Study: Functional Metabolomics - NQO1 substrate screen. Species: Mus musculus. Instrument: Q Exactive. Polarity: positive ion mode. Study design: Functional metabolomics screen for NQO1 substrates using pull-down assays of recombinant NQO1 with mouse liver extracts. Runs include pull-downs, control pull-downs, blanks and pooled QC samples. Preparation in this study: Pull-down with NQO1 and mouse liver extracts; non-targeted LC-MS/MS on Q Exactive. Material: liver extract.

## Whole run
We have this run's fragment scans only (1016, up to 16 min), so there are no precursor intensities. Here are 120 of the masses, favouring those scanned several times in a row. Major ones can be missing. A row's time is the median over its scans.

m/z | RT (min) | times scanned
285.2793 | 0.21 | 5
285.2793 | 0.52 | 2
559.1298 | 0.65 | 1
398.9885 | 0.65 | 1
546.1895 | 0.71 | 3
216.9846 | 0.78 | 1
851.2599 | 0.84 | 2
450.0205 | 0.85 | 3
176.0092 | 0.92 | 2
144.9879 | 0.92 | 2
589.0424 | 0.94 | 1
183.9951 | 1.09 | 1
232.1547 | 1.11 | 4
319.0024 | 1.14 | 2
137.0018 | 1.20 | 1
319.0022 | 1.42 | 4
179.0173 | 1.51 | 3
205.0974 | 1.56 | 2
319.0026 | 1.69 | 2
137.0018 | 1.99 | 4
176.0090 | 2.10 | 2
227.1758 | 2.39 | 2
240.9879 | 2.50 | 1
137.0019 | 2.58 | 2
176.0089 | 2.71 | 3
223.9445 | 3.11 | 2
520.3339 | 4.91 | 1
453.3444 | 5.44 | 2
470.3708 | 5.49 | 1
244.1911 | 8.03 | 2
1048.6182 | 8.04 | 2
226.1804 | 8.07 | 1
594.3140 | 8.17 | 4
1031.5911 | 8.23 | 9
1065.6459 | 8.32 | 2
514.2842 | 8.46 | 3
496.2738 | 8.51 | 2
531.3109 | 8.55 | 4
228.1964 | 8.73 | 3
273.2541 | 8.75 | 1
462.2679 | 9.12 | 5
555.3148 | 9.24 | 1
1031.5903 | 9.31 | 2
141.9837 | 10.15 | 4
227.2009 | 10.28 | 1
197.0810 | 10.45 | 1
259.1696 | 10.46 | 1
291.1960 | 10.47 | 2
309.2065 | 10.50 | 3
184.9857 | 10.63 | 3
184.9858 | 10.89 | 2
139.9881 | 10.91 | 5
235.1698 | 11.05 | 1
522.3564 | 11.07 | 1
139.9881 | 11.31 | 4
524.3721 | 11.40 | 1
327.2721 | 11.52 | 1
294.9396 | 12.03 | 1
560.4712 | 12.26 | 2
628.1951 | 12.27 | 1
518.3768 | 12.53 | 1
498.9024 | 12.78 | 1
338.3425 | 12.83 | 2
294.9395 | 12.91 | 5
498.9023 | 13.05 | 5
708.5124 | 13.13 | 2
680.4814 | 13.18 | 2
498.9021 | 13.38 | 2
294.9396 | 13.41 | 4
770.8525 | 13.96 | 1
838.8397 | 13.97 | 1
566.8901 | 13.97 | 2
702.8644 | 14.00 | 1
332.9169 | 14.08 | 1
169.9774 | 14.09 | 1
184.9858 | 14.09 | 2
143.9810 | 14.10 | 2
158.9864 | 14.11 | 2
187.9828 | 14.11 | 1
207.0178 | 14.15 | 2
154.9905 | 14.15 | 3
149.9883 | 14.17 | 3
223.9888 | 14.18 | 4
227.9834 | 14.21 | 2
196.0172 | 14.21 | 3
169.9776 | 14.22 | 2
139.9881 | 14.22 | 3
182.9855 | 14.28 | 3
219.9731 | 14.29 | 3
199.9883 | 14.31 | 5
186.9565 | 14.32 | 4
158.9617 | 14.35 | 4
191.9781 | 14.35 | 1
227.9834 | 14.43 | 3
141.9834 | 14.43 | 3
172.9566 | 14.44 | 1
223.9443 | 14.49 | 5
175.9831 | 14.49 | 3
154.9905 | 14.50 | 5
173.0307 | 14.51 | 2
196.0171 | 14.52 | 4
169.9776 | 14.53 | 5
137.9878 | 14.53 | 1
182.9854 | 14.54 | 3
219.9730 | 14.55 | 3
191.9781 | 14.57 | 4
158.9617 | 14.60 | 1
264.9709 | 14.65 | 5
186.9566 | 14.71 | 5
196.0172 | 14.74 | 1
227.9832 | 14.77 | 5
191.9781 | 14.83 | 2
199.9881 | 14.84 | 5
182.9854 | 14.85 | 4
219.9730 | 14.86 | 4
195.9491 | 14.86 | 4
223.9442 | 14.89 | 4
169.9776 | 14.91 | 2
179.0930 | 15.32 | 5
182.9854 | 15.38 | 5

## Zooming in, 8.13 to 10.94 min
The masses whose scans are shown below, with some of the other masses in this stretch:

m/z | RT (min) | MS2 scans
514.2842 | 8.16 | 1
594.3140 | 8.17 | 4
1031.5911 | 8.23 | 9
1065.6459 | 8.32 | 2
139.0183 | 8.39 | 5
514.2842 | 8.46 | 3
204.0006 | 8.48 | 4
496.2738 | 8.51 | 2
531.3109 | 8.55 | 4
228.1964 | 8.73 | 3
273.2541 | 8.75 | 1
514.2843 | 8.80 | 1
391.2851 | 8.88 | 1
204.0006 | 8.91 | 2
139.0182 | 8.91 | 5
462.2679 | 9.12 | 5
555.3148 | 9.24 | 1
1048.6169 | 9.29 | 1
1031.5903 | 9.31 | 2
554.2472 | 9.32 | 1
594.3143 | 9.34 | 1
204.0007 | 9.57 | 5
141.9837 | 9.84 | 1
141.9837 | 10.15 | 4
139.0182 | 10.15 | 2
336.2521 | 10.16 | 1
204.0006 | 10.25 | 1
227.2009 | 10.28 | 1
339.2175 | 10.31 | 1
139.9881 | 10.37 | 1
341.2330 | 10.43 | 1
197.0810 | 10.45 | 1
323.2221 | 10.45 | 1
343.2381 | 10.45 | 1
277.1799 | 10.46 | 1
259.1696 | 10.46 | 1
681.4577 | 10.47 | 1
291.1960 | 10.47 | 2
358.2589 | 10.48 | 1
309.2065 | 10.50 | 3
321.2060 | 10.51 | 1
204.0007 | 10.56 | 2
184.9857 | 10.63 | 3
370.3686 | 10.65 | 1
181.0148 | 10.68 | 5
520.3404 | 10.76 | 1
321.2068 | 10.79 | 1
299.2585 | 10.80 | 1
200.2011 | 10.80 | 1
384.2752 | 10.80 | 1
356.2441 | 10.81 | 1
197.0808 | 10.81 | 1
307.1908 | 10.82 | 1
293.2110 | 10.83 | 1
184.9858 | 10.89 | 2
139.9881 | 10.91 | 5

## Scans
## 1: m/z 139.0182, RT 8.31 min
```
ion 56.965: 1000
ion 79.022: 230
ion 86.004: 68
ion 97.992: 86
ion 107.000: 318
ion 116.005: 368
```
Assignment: Likely calcium adduct ion: CaC4H7N2O+.

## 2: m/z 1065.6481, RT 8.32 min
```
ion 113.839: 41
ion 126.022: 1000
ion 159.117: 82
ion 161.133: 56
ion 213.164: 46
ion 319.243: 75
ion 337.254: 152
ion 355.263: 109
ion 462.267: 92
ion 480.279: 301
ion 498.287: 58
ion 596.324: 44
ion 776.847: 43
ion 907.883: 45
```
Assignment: Unassigned.

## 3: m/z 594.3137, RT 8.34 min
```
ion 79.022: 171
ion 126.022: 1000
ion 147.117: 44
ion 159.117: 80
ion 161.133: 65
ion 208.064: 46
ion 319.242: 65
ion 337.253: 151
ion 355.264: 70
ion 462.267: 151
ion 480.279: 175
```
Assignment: Best ion formula, uncertain: C27H48NO13+. This spectrum alone may not be enough to confirm it. Some main peaks are unassigned, so the spectrum may be mixed.

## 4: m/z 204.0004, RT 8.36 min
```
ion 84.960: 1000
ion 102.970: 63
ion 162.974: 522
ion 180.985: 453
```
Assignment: Likely inorganic or metal-containing ion.

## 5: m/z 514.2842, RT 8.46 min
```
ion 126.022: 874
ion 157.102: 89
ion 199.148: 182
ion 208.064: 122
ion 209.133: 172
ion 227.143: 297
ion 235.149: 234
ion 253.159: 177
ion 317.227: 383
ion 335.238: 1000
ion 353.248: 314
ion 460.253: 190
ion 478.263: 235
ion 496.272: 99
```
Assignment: [M+H]+ of C26H43NO7S; best candidate, uncertain: 7-oxo-taurodeoxycholate, CC(CCC(=O)NCCS(=O)(=O)O)C1CCC2C3C(=O)CC4CC(O)CCC4(C)C3CC(O)C12C. Likely class: Steroids and steroid derivatives.
Ranked candidates for C26H43NO7S [M+H]+:
7-oxo-taurodeoxycholate, CC(CCC(=O)NCCS(=O)(=O)O)C1CCC2C3C(=O)CC4CC(O)CCC4(C)C3CC(O)C12C (54%)
not listed (46%)
Fragment ions:
m/z 496.272 C26H42NO6S+
m/z 478.263 C26H40NO5S+
m/z 460.253 C26H38NO4S+
m/z 353.248 C24H33O2+
m/z 335.238 C24H31O+
m/z 317.227 C24H29+
m/z 253.159 C18H21O+
m/z 235.149 C18H19+
m/z 227.143 C16H19O+
m/z 209.133 C16H17+
m/z 208.064 C7H14NO4S+
m/z 199.148 C15H19+
m/z 157.102 C12H13+
m/z 126.022 C2H8NO3S+

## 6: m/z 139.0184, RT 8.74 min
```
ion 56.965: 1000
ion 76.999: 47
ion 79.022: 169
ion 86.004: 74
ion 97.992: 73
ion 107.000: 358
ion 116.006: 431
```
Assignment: Likely calcium adduct ion: CaC4H7N2O+. A better scan would help confirm this.

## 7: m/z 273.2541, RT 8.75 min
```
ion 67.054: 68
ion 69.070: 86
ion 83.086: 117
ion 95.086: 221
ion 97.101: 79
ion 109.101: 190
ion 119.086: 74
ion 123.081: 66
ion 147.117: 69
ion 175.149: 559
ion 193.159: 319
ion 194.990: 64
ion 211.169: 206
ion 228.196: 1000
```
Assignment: Formula candidates: C15H33N2O2+, score 0.22. Precursor loses C2H7N to 228.196.

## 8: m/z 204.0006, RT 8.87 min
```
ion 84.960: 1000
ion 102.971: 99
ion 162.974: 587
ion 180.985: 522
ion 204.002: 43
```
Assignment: Likely inorganic or metal-containing ion.

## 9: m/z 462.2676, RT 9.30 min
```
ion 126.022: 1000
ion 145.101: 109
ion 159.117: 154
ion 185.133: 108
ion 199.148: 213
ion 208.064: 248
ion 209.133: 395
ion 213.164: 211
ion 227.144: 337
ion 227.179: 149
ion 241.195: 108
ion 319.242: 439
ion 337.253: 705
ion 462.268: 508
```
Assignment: Best ion formula, uncertain: C26H40NO4S+. May be an in-source fragment.
Fragment ions:
m/z 462.268 C26H40NO4S+ (precursor)
m/z 337.253 C24H33O+
m/z 319.242 C24H31+
m/z 241.195 C18H25+
m/z 227.179 C17H23+
m/z 227.144 C16H19O+
m/z 213.164 C16H21+
m/z 209.133 C16H17+
m/z 208.064 C7H14NO4S+
m/z 199.148 C15H19+
m/z 185.133 C14H17+
m/z 159.117 C12H15+
m/z 145.101 C11H13+
m/z 126.022 C2H8NO3S+

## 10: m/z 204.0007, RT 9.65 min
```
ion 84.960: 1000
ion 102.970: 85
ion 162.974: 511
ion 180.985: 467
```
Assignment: Likely inorganic or metal-containing ion.

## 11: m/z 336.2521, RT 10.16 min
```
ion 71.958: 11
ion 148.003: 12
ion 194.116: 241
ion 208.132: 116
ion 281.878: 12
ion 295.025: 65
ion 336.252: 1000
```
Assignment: Ion C18H35NNaO3+, likely [M+Na]+ of C18H35NO3; structure open. Likely class: Carboxylic acids and derivatives. A better scan would help confirm this.
Ranked candidates for C18H35NO3 [M+Na]+:
N-palmitoylglycine, CCCCCCCCCCCCCCCC(=O)NCC(=O)O (22%)
9-(nonanoylamino)nonanoic Acid, CCCCCCCCC(=O)NCCCCCCCCC(=O)O (3%)
not listed (75%)
Fragment ions:
m/z 336.252 C18H35NNaO3+ (precursor)
m/z 208.132 C10H19NNaO2+
m/z 194.116 C9H17NNaO2+

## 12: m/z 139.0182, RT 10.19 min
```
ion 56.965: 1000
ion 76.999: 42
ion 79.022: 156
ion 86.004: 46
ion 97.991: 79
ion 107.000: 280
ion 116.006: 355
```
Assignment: Likely calcium adduct ion: CaC4H7N2O+.

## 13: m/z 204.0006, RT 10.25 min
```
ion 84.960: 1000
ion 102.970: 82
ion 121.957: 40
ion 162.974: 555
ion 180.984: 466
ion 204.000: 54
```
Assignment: Likely inorganic or metal-containing ion.

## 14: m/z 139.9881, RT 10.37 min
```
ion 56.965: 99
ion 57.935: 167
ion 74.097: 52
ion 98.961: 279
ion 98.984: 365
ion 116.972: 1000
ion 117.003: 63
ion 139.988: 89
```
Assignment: Likely inorganic or metal-containing ion.

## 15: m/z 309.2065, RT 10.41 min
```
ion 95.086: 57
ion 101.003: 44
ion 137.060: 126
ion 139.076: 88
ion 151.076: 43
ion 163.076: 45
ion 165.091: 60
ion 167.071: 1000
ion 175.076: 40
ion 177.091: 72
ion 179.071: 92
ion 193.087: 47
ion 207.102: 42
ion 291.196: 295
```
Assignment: Best ion formula, uncertain: C18H29O4+.
Fragment ions:
m/z 291.196 C18H27O3+
m/z 207.102 C12H15O3+
m/z 193.087 C11H13O3+
m/z 179.071 C10H11O3+
m/z 177.091 C11H13O2+
m/z 167.071 C9H11O3+
m/z 165.091 C10H13O2+
m/z 163.076 C10H11O2+
m/z 151.076 C9H11O2+
m/z 139.076 C8H11O2+
m/z 137.060 C8H9O2+
m/z 95.086 C7H11+

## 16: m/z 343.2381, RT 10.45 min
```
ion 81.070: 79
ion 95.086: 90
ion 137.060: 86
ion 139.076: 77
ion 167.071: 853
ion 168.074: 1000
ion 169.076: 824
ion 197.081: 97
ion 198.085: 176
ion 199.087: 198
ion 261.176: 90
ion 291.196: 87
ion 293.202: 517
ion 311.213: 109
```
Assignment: Precursor loses CH4O to 311.213.

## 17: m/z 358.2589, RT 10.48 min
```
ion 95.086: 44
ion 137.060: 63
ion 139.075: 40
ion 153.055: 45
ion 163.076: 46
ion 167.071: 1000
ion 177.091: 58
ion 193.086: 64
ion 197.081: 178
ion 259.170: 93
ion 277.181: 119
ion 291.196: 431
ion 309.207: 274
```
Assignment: Best ion formula, uncertain: C19H36NO5+. This ion alone may not settle the call.
Fragment ions:
m/z 309.207 C18H29O4+
m/z 291.196 C18H27O3+
m/z 277.181 C17H25O3+
m/z 259.170 C17H23O2+
m/z 193.086 C11H13O3+
m/z 177.091 C11H13O2+
m/z 167.071 C9H11O3+
m/z 163.076 C10H11O2+
m/z 153.055 C8H9O3+
m/z 139.075 C8H11O2+
m/z 137.060 C8H9O2+
m/z 95.086 C7H11+

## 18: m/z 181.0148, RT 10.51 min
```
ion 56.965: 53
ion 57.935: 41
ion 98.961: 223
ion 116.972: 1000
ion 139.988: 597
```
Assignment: Likely inorganic or metal-containing ion.

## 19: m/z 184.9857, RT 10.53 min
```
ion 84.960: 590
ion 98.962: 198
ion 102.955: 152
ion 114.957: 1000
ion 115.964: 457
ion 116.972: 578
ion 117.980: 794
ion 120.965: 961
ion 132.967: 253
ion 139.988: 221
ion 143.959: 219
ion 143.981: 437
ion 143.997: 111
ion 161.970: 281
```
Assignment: Likely inorganic or metal-containing ion.

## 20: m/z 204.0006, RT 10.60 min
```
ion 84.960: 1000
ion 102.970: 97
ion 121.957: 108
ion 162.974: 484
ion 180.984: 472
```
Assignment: Likely inorganic or metal-containing ion.

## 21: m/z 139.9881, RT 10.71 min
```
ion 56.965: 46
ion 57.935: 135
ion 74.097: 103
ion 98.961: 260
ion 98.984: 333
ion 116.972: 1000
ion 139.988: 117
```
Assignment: Likely inorganic or metal-containing ion.

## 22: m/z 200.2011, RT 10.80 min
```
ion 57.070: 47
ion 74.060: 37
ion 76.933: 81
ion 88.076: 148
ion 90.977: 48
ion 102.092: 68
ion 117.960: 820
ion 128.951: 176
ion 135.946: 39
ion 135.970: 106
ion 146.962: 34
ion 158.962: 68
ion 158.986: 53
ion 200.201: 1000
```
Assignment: Ion formula C12H26NO+; adduct and structure open.

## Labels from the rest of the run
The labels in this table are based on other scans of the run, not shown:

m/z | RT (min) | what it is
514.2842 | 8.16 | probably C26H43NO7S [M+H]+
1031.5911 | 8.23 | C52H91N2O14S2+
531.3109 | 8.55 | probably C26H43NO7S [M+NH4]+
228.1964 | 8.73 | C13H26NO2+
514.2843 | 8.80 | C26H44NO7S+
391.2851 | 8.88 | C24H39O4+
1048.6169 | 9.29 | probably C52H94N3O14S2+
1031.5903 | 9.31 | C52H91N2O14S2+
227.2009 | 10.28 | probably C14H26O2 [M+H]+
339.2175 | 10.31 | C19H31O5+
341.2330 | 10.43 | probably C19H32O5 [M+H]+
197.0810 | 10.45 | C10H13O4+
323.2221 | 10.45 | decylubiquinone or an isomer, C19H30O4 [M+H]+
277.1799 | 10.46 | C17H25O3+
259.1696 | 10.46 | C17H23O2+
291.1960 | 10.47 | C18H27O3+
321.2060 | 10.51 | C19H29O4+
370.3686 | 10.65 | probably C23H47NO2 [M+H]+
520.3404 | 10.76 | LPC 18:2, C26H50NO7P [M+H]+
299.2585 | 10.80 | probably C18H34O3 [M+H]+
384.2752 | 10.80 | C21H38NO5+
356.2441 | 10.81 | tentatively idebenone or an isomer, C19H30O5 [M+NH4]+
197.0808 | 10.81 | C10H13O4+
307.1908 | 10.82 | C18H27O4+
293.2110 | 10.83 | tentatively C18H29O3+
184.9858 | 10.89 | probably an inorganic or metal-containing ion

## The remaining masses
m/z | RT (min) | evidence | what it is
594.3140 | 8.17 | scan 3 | tentatively C27H48NO13+ (the spectrum may be mixed)
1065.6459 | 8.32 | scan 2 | no label
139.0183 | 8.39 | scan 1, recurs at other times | probably a calcium adduct ion (perhaps background, or a peak's tail)
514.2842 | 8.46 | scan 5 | tentatively 7-oxo-taurodeoxycholate, C26H43NO7S [M+H]+
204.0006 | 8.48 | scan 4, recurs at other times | probably an inorganic or metal-containing ion (perhaps background, or a peak's tail)
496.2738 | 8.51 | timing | probably [M+H-H2O]+ of the molecule that gives 514.2842 (tentatively 7-oxo-taurodeoxycholate)
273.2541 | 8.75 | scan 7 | no label
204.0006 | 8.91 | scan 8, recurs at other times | probably an inorganic or metal-containing ion (perhaps background, or a peak's tail)
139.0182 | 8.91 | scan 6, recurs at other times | probably a calcium adduct ion (perhaps background, or a peak's tail)
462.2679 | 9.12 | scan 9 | tentatively C26H40NO4S+
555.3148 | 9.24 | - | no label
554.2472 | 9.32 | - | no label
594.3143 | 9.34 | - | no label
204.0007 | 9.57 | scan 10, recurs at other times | probably an inorganic or metal-containing ion (perhaps background, or a peak's tail)
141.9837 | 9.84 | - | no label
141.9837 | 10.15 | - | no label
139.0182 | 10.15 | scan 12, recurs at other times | probably a calcium adduct ion (perhaps background, or a peak's tail)
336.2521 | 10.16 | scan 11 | probably C18H35NO3 [M+Na]+
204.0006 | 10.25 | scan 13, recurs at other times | probably an inorganic or metal-containing ion (perhaps background, or a peak's tail)
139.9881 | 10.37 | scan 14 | probably an inorganic or metal-containing ion
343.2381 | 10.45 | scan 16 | no label
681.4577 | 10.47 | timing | probably [2M+H]+ of the molecule that gives 341.2330 (C19H32O5)
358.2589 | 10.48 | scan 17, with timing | probably [M+NH4]+ of the molecule that gives 341.2330 (C19H32O5)
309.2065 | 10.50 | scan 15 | tentatively C18H29O4+
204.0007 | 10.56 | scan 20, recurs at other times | probably an inorganic or metal-containing ion (perhaps background, or a peak's tail)
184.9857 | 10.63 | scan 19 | probably an inorganic or metal-containing ion
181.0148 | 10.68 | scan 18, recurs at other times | probably an inorganic or metal-containing ion (perhaps background, or a peak's tail)
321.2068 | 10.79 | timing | probably [M+H-H2O]+ of the molecule that gives 356.2441 (tentatively idebenone or an isomer)
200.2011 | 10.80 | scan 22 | probably C12H26NO+
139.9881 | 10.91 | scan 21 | probably an inorganic or metal-containing ion

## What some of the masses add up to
- At 8.46 min, 2 masses probably come from one molecule, tentatively 7-oxo-taurodeoxycholate (C26H43NO7S): 514.2842 [M+H]+ and 496.2738 [M+H-H2O]+.
- At 10.43 min, 3 masses probably come from one molecule, C19H32O5: 341.2330 [M+H]+, 358.2589 [M+NH4]+ and 681.4577 [2M+H]+.
- At 10.81 min, 2 masses probably come from one molecule, tentatively idebenone or an isomer (C19H30O5): 356.2441 [M+NH4]+ and 321.2068 [M+H-H2O]+.